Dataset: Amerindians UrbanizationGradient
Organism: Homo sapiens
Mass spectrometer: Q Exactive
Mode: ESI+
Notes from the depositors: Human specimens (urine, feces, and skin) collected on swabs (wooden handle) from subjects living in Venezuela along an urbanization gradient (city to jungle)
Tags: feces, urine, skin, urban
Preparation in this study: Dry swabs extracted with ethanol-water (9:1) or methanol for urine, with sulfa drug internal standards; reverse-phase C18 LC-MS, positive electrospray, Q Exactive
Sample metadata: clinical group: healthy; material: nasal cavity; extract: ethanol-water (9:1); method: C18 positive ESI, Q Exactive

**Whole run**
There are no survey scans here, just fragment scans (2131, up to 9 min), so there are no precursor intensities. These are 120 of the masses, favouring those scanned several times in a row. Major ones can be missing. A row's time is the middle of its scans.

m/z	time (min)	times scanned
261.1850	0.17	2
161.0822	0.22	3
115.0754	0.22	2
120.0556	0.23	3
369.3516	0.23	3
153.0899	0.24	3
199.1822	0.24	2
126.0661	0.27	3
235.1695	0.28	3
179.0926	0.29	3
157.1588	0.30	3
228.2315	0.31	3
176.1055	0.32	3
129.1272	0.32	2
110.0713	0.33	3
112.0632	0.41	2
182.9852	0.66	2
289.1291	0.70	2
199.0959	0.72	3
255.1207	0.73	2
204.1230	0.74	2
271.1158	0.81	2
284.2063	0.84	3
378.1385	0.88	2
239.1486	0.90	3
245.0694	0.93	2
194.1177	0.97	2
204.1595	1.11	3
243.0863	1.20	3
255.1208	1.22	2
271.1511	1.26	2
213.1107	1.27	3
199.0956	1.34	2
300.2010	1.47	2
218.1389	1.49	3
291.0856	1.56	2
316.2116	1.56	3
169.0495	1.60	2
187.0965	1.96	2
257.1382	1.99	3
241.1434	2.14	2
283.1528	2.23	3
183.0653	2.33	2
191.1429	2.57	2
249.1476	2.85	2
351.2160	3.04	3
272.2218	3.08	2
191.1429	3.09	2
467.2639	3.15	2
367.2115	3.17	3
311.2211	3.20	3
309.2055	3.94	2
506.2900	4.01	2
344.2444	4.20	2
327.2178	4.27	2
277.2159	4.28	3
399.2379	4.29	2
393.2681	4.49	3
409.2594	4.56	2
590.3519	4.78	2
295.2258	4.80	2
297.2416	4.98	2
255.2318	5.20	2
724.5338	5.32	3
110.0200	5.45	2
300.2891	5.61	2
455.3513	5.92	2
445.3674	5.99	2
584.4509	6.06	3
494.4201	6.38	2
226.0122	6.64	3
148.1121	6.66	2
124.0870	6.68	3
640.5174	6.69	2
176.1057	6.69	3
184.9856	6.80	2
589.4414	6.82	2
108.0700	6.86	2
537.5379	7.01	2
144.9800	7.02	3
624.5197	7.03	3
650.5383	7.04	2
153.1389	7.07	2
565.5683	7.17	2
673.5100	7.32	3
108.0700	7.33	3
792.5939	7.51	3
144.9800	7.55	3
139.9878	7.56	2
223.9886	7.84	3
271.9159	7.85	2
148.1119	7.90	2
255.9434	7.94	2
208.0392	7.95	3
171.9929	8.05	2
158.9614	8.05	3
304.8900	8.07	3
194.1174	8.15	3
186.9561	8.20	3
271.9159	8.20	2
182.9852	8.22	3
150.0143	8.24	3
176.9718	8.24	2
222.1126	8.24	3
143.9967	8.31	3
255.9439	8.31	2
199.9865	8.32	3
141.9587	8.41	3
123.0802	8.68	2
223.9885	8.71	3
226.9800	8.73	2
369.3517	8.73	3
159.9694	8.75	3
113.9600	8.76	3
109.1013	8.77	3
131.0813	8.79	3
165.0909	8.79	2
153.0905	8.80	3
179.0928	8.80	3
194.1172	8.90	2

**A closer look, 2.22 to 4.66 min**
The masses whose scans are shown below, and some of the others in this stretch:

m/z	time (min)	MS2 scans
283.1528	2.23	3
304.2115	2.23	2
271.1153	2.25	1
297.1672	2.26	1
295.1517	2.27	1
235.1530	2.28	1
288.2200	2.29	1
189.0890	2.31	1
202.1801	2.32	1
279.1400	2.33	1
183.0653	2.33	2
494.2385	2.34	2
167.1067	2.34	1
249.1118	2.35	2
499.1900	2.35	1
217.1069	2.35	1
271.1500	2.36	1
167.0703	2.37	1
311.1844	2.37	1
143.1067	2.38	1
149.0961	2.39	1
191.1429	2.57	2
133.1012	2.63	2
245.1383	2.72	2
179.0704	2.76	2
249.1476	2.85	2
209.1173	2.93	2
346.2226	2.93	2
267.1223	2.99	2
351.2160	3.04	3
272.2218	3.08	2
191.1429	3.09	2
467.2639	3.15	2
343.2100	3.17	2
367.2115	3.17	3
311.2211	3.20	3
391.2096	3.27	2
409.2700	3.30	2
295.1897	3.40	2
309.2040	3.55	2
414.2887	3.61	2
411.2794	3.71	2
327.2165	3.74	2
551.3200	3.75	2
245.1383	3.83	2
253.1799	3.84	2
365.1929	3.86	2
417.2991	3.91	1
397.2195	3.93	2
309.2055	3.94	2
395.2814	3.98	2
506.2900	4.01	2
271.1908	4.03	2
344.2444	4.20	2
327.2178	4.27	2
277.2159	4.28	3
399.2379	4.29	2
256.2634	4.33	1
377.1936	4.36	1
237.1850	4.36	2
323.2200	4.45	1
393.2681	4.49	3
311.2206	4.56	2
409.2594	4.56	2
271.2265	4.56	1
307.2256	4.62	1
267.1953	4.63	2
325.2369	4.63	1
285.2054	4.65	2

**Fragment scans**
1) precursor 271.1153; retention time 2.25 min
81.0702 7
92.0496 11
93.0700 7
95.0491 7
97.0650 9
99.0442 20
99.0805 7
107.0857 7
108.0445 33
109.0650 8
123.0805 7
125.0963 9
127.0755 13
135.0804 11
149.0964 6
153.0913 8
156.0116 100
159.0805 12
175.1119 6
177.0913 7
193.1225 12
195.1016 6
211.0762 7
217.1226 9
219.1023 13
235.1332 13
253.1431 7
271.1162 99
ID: The ion is C11H20NaO6+. This ion alone may not settle the call. Some main peaks are unassigned, so the spectrum may be mixed.

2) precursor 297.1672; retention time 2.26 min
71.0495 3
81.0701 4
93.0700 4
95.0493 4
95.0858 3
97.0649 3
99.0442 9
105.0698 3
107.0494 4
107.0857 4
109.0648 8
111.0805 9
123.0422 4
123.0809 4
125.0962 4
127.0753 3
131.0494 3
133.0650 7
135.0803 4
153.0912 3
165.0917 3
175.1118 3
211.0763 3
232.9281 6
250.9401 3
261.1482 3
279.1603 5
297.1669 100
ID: Best ion formula, uncertain: C14H26NaO5+. This ion alone may not settle the call. Estimated probability 0.74.
Annotated peaks:
  71.0495: C4H7O+
  81.0701: C6H9+
  93.0700: C7H9+
  95.0493: C6H7O+
  95.0858: C7H11+
  97.0649: C6H9O+
  99.0442: C5H7O2+
  105.0698: C8H9+
  107.0494: C7H7O+
  107.0857: C8H11+
  109.0648: C7H9O+
  111.0805: C7H11O+
  123.0422: C5H8NaO2+
  127.0753: C7H11O2+
  131.0494: C9H7O+
  133.0650: C9H9O+
  135.0803: C9H11O+
  153.0912: C9H13O2+
  175.1118: C12H15O+
  297.1669: C14H26NaO5+ (precursor)

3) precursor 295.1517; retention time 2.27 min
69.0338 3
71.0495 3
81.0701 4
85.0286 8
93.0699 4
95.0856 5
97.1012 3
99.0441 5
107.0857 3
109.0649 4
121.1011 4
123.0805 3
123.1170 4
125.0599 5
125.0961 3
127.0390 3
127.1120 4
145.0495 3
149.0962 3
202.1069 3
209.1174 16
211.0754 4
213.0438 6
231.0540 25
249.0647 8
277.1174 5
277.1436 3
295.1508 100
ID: Likely formula C14H24O5 ([M+Na]+, ion C14H24NaO5+). A better scan would help confirm this. Estimated probability 0.75.
Annotated peaks:
  69.0338: C4H5O+
  71.0495: C4H7O+
  81.0701: C6H9+
  85.0286: C4H5O2+
  93.0699: C7H9+
  95.0856: C7H11+
  97.1012: C7H13+
  99.0441: C5H7O2+
  107.0857: C8H11+
  109.0649: C7H9O+
  123.1170: C9H15+
  125.0599: C7H9O2+
  127.0390: C6H7O3+
  127.1120: C8H15O+
  145.0495: C6H9O4+
  149.0962: C10H13O+
  209.1174: C12H17O3+
  295.1508: C14H24NaO5+ (precursor)

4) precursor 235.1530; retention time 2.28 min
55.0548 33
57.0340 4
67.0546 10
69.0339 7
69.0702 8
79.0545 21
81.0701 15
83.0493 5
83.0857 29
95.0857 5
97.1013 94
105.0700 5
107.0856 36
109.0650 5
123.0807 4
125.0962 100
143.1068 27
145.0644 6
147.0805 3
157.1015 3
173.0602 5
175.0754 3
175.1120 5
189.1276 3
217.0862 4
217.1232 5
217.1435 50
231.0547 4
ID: A weak lead: MG 8:0;O, C11H22O5, [M+H]+. Estimated probability 0.76.
Annotated peaks:
  55.0548: C4H7+
  67.0546: C5H7+
  69.0339: C4H5O+
  69.0702: C5H9+
  79.0545: C6H7+
  81.0701: C6H9+
  83.0493: C5H7O+
  83.0857: C6H11+
  95.0857: C7H11+
  97.1013: C7H13+
  105.0700: C8H9+
  107.0856: C8H11+
  109.0650: C7H9O+
  143.1068: C8H15O2+
  217.1435: C11H21O4+

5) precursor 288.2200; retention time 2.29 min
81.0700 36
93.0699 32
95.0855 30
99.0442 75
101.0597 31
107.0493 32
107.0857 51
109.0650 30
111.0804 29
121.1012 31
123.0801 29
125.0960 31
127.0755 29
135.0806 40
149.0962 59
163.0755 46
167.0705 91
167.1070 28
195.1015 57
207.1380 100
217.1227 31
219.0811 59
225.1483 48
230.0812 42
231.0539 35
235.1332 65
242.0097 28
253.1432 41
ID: By mass alone: 95.0855 C7H11+, 81.0700 C6H9+. No confident formula. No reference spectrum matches.

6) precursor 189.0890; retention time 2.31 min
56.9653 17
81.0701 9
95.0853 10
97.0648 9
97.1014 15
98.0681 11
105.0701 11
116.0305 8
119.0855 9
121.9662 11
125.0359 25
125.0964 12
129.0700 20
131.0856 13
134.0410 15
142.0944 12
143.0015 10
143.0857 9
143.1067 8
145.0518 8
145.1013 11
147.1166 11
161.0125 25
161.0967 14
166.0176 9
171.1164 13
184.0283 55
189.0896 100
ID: Best ion formula, uncertain: C10H14NaO2+.

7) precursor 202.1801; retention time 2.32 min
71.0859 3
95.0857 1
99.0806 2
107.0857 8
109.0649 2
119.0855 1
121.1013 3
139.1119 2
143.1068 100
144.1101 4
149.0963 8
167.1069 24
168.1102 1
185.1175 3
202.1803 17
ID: Likely Hexanoylcholine, CCCCCC(=O)OCC[N+](C)(C)C (C11H24NO2, [M]+). Estimated probability 0.72. Class: Organonitrogen compounds.
Ranked candidates for C11H24NO2 [M]+:
  Hexanoylcholine, CCCCCC(=O)OCC[N+](C)(C)C 0.72
  other 0.28
Annotated peaks:
  107.0857: C8H11+
  143.1068: C8H15O2+ (piece *CCOC(=O)CCCCC)
  202.1803: C11H24NO2+ (precursor)

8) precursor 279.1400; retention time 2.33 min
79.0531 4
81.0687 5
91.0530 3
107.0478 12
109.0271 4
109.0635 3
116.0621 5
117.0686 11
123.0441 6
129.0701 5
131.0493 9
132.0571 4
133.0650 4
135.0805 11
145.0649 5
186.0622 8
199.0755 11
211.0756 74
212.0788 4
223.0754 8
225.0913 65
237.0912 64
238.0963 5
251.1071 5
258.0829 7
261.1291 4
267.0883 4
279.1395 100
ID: Likely formula C19H18O2 ([M+H]+, ion C19H19O2+). Estimated probability 0.89.
Annotated peaks:
  123.0441: C7H7O2+
  129.0701: C10H9+
  131.0493: C9H7O+
  133.0650: C9H9O+
  135.0805: C9H11O+
  145.0649: C10H9O+
  199.0755: C13H11O2+
  211.0756: C14H11O2+
  223.0754: C15H11O2+
  225.0913: C15H13O2+
  237.0912: C16H13O2+
  251.1071: C17H15O2+
  261.1291: C19H17O+
  279.1395: C19H19O2+ (precursor)

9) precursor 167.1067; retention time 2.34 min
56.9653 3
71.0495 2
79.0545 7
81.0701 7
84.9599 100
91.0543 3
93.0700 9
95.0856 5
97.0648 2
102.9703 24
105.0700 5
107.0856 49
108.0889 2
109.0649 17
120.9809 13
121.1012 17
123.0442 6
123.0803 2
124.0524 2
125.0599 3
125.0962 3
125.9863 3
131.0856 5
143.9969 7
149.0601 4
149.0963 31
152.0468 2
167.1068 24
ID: The ion is C10H15O2+. May be an in-source fragment.

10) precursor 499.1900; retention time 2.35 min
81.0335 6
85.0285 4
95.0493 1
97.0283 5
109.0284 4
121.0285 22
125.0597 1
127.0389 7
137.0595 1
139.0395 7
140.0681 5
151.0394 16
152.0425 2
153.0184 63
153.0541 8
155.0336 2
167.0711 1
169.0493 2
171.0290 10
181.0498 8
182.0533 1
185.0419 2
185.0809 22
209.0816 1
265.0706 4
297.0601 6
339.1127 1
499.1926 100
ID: By mass alone: 139.0395 C7H7O3+, 85.0285 C4H5O2+. No confident formula. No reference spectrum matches.

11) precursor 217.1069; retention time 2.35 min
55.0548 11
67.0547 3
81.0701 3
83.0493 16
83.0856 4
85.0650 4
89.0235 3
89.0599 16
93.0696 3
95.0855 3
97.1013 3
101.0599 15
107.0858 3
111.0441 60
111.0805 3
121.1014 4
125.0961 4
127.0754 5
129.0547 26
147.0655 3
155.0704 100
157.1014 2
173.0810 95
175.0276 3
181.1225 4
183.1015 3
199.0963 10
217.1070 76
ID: [M+H]+ of C10H16O5; best candidate, uncertain: Lactone G (AA-DEG), O=C1CCCCC(=O)OCCOCCO1. Estimated probability 0.61.
Ranked candidates for C10H16O5 [M+H]+:
  Lactone G (AA-DEG), O=C1CCCCC(=O)OCCOCCO1 0.61
  other 0.39
Annotated peaks:
  55.0548: C4H7+
  83.0493: C5H7O+
  83.0856: C6H11+
  89.0599: C4H9O2+
  101.0599: C5H9O2+
  111.0441: C6H7O2+
  127.0754: C7H11O2+
  129.0547: C6H9O3+
  155.0704: C8H11O3+
  173.0810: C8H13O4+
  199.0963: C10H15O4+
  217.1070: C10H17O5+ (precursor)

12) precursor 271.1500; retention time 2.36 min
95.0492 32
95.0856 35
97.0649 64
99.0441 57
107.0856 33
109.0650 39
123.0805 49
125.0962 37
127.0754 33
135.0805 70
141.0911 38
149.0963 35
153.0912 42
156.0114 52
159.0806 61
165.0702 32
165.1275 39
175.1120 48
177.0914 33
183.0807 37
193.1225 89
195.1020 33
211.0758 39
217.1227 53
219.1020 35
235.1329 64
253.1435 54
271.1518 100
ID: By mass alone: 107.0856 C8H11+, 95.0856 C7H11+. No confident formula. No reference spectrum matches.

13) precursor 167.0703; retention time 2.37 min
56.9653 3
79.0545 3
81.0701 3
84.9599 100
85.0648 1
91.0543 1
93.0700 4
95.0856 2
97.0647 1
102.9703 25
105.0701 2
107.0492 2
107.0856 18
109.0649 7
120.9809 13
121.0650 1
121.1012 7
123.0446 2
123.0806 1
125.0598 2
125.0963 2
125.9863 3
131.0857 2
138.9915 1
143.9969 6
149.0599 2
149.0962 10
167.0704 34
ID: Likely formula C9H10O3 ([M+H]+, ion C9H11O3+). Some main peaks are unassigned, so the spectrum may be mixed.

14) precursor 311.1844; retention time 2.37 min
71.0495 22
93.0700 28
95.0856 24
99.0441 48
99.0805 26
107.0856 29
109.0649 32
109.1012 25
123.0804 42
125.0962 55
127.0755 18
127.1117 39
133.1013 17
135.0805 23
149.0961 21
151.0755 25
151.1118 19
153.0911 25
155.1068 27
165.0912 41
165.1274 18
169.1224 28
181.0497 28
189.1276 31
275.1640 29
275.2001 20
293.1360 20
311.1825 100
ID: Mass differences fit 2 H2O to 275.1640, C6H10O4 to 165.1274. Candidate ion formulas, none certain: C17H27O5+ 0.89. Assuming C17H27O5+: peaks explained: 275.1640 C17H23O3+, 189.1276 C13H17O+, 181.0497 C9H9O4+, 169.1224 C10H17O2+, 165.1274 C11H17O+, 165.0912 C10H13O2+, 155.1068 C9H15O2+, 153.0911 C9H13O2+, 151.1118 C10H15O+, 151.0755 C9H11O2+, 149.0961 C10H13O+, 135.0805 C9H11O+, 127.1117 C8H15O+, 127.0755 C7H11O2+, 109.1012 C8H13+, 109.0649 C7H9O+, 107.0856 C8H11+, 99.0805 C6H11O+, 99.0441 C5H7O2+, 95.0856 C7H11+, 93.0700 C7H9+, 71.0495 C4H7O+. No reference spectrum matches.

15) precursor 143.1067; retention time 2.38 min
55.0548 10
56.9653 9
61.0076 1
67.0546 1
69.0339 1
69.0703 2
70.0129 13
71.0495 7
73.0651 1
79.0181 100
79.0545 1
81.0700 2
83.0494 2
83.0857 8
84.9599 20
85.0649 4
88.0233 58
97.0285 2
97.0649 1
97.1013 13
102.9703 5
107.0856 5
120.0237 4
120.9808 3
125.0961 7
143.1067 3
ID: Likely formula C8H14O2 ([M+H]+, ion C8H15O2+). Some main peaks are unassigned, so the spectrum may be mixed.

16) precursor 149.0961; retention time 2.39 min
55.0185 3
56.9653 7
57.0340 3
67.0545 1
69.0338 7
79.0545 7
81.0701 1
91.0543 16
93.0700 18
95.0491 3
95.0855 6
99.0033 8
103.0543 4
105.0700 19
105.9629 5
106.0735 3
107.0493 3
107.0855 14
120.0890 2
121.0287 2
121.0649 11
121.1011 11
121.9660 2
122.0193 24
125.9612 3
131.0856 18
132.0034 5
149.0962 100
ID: The ion is C10H13O+. Estimated probability 1.00.
Annotated peaks:
  55.0185: C3H3O+
  57.0340: C3H5O+
  67.0545: C5H7+
  69.0338: C4H5O+
  79.0545: C6H7+
  81.0701: C6H9+
  91.0543: C7H7+
  93.0700: C7H9+
  95.0491: C6H7O+
  95.0855: C7H11+
  103.0543: C8H7+
  105.0700: C8H9+
  107.0493: C7H7O+
  107.0855: C8H11+
  121.0649: C8H9O+
  131.0856: C10H11+
  149.0962: C10H13O+ (precursor)

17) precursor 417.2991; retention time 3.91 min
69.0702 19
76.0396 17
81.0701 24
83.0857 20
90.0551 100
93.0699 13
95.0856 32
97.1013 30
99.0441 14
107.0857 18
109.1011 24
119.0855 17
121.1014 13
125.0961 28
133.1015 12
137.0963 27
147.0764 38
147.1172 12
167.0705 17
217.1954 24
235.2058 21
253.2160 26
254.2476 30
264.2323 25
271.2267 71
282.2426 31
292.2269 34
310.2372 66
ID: By mass alone: 147.1172 C11H15+, 147.0764 C5H11N2O3+, 137.0963 C9H13O+, 119.0855 C9H11+, 109.1011 C8H13+, 107.0857 C8H11+, 97.1013 C7H13+, 95.0856 C7H11+, 93.0699 C7H9+, 90.0551 C3H8NO2+, 83.0857 C6H11+, 81.0701 C6H9+, 76.0396 C2H6NO2+, 69.0702 C5H9+. No confident formula. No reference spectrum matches.

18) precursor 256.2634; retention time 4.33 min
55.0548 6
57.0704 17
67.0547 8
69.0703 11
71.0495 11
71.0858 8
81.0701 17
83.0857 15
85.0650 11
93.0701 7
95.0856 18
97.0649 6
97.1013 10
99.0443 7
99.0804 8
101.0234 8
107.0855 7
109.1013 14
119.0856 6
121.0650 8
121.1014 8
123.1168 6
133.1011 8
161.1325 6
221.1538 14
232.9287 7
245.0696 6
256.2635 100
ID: Best ion formula, uncertain: C16H34NO+. Estimated probability 0.86.
Annotated peaks:
  55.0548: C4H7+
  57.0704: C4H9+
  67.0547: C5H7+
  69.0703: C5H9+
  71.0495: C4H7O+
  71.0858: C5H11+
  81.0701: C6H9+
  83.0857: C6H11+
  85.0650: C5H9O+
  93.0701: C7H9+
  95.0856: C7H11+
  97.0649: C6H9O+
  97.1013: C7H13+
  99.0804: C6H11O+
  107.0855: C8H11+
  109.1013: C8H13+
  123.1168: C9H15+
  256.2635: C16H34NO+ (precursor)

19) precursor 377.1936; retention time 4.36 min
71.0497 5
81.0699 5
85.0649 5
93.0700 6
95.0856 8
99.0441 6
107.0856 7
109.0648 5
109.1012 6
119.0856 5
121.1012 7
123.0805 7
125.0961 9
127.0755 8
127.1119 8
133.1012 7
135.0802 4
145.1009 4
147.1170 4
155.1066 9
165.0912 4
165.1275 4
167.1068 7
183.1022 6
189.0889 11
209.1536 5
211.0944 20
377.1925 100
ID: The ion is C19H30NaO6+. This ion alone may not settle the call. Estimated probability 0.95.
Annotated peaks:
  71.0497: C4H7O+
  81.0699: C6H9+
  85.0649: C5H9O+
  93.0700: C7H9+
  95.0856: C7H11+
  99.0441: C5H7O2+
  107.0856: C8H11+
  109.0648: C7H9O+
  109.1012: C8H13+
  119.0856: C9H11+
  127.0755: C7H11O2+
  127.1119: C8H15O+
  135.0802: C9H11O+
  145.1009: C11H13+
  147.1170: C11H15+
  155.1066: C9H15O2+
  165.0912: C10H13O2+
  165.1275: C11H17O+
  167.1068: C10H15O2+
  183.1022: C10H15O3+
  189.0889: C10H14NaO2+
  209.1536: C13H21O2+
  211.0944: C9H16NaO4+
  377.1925: C19H30NaO6+ (precursor)

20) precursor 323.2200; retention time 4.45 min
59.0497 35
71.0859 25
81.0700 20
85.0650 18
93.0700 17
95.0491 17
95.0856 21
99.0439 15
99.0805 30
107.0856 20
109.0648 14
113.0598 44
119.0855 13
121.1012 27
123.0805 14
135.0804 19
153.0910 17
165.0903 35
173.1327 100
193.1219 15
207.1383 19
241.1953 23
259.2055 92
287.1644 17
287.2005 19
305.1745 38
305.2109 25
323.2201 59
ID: Likely formula C19H30O4 ([M+H]+, ion C19H31O4+). Estimated probability 0.84.
Annotated peaks:
  59.0497: C3H7O+
  71.0859: C5H11+
  81.0700: C6H9+
  85.0650: C5H9O+
  93.0700: C7H9+
  95.0491: C6H7O+
  95.0856: C7H11+
  99.0439: C5H7O2+
  99.0805: C6H11O+
  107.0856: C8H11+
  109.0648: C7H9O+
  113.0598: C6H9O2+
  119.0855: C9H11+
  135.0804: C9H11O+
  153.0910: C9H13O2+
  165.0903: C10H13O2+
  173.1327: C13H17+
  193.1219: C12H17O2+
  207.1383: C13H19O2+
  241.1953: C18H25+
  259.2055: C18H27O+
  287.2005: C19H27O2+
  305.2109: C19H29O3+
  323.2201: C19H31O4+ (precursor)

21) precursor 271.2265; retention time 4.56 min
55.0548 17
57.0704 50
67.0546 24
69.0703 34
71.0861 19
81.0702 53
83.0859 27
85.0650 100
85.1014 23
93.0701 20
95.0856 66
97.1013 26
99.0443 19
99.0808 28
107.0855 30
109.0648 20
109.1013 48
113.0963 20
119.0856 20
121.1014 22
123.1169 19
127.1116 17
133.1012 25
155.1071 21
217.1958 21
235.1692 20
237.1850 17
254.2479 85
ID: The ion is C16H31O3+. Estimated probability 1.00.
Annotated peaks:
  55.0548: C4H7+
  57.0704: C4H9+
  67.0546: C5H7+
  69.0703: C5H9+
  71.0861: C5H11+
  81.0702: C6H9+
  83.0859: C6H11+
  85.0650: C5H9O+
  85.1014: C6H13+
  93.0701: C7H9+
  95.0856: C7H11+
  97.1013: C7H13+
  99.0443: C5H7O2+
  99.0808: C6H11O+
  107.0855: C8H11+
  109.0648: C7H9O+
  109.1013: C8H13+
  113.0963: C7H13O+
  119.0856: C9H11+
  123.1169: C9H15+
  127.1116: C8H15O+
  155.1071: C9H15O2+
  217.1958: C16H25+
  237.1850: C15H25O2+

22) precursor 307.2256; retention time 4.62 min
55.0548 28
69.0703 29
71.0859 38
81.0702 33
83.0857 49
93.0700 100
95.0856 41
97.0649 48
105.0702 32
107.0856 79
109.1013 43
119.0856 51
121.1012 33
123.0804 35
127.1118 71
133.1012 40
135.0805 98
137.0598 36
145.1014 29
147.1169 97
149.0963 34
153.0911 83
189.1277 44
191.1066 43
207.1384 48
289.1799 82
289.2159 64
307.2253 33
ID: The ion is C19H31O3+. Estimated probability 1.00.
Annotated peaks:
  55.0548: C4H7+
  69.0703: C5H9+
  71.0859: C5H11+
  81.0702: C6H9+
  83.0857: C6H11+
  93.0700: C7H9+
  95.0856: C7H11+
  97.0649: C6H9O+
  105.0702: C8H9+
  107.0856: C8H11+
  109.1013: C8H13+
  119.0856: C9H11+
  127.1118: C8H15O+
  135.0805: C9H11O+
  137.0598: C8H9O2+
  145.1014: C11H13+
  147.1169: C11H15+
  149.0963: C10H13O+
  153.0911: C9H13O2+
  189.1277: C13H17O+
  191.1066: C12H15O2+
  207.1384: C13H19O2+
  289.2159: C19H29O2+
  307.2253: C19H31O3+ (precursor)

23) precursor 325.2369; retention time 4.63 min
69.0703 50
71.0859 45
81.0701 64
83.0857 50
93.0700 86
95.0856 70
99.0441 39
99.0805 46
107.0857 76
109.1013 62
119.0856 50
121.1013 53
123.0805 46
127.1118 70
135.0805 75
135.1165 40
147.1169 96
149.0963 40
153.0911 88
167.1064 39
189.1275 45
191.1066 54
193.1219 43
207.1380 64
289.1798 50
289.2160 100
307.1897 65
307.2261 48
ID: Likely formula C19H32O4 ([M+H]+, ion C19H33O4+). Estimated probability 0.86.
Annotated peaks:
  69.0703: C5H9+
  71.0859: C5H11+
  81.0701: C6H9+
  83.0857: C6H11+
  93.0700: C7H9+
  95.0856: C7H11+
  99.0441: C5H7O2+
  99.0805: C6H11O+
  107.0857: C8H11+
  109.1013: C8H13+
  119.0856: C9H11+
  127.1118: C8H15O+
  135.0805: C9H11O+
  135.1165: C10H15+
  147.1169: C11H15+
  149.0963: C10H13O+
  153.0911: C9H13O2+
  167.1064: C10H15O2+
  193.1219: C12H17O2+
  207.1380: C13H19O2+
  289.2160: C19H29O2+
  307.2261: C19H31O3+

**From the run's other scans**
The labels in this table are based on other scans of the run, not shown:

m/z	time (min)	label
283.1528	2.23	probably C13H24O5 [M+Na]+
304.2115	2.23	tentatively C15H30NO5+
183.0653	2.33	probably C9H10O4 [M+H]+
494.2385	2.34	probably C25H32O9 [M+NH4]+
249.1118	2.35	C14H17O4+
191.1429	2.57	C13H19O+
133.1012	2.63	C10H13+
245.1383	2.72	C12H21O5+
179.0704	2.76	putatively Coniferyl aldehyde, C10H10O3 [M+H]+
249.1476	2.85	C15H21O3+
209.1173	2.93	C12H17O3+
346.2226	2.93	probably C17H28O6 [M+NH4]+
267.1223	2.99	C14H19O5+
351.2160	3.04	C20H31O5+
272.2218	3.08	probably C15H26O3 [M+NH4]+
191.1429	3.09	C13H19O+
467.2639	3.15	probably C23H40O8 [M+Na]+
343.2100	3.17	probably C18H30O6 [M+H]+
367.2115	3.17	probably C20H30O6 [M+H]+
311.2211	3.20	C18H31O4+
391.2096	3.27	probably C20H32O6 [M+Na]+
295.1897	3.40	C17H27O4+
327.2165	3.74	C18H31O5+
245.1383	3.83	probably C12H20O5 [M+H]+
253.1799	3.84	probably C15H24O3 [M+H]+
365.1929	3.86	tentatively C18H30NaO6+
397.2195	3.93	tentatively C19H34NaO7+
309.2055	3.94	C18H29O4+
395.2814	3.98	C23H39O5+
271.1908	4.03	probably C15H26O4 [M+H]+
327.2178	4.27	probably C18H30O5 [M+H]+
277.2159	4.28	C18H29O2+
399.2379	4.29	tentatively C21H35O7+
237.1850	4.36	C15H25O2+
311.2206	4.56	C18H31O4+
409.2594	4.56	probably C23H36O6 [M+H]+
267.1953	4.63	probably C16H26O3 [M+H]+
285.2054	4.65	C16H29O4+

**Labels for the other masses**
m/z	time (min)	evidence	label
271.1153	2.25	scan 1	probably C11H20NaO6+ (the spectrum may be mixed)
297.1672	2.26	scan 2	tentatively C14H26NaO5+
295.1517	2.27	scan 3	probably C14H24O5 [M+Na]+
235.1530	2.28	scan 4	tentatively MG 8:0;O, C11H22O5 [M+H]+
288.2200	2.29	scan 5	unknown
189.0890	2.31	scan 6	tentatively C10H14NaO2+
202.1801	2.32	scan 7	likely Hexanoylcholine, C11H24NO2 [M]+
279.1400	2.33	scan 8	probably C19H18O2 [M+H]+
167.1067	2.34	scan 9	probably C10H15O2+
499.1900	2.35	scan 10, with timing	probably [M+Na]+ of the molecule that gives 494.2385 (C25H32O9)
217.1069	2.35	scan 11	tentatively Lactone G (AA-DEG), C10H16O5 [M+H]+, usually a lab contaminant
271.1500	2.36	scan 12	unknown
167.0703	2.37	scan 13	probably C9H10O3 [M+H]+ (the spectrum may be mixed)
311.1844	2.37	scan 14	unknown
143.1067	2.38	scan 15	probably C8H14O2 [M+H]+ (the spectrum may be mixed)
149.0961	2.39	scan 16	C10H13O+
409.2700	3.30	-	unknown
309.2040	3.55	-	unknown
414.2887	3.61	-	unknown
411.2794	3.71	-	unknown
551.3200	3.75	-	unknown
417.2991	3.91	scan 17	unknown
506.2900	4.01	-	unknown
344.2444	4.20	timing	probably [M+NH4]+ of the molecule that gives 327.2178 (C18H30O5)
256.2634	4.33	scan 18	tentatively C16H34NO+
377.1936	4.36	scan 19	probably C19H30NaO6+
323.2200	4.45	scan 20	probably C19H30O4 [M+H]+
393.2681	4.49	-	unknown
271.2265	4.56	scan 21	C16H31O3+
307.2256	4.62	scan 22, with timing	probably [M+H-H2O]+ of the molecule that gives 325.2369 (C19H32O4)
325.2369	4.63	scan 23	probably C19H32O4 [M+H]+

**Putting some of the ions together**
- At 2.34 min, 2 masses probably come from one molecule, C25H32O9: 494.2385 [M+NH4]+ and 499.1900 [M+Na]+.
- At 4.27 min, 2 masses probably come from one molecule, C18H30O5: 327.2178 [M+H]+ and 344.2444 [M+NH4]+.
- At 4.63 min, 2 masses probably come from one molecule, C19H32O4: 325.2369 [M+H]+ and 307.2256 [M+H-H2O]+.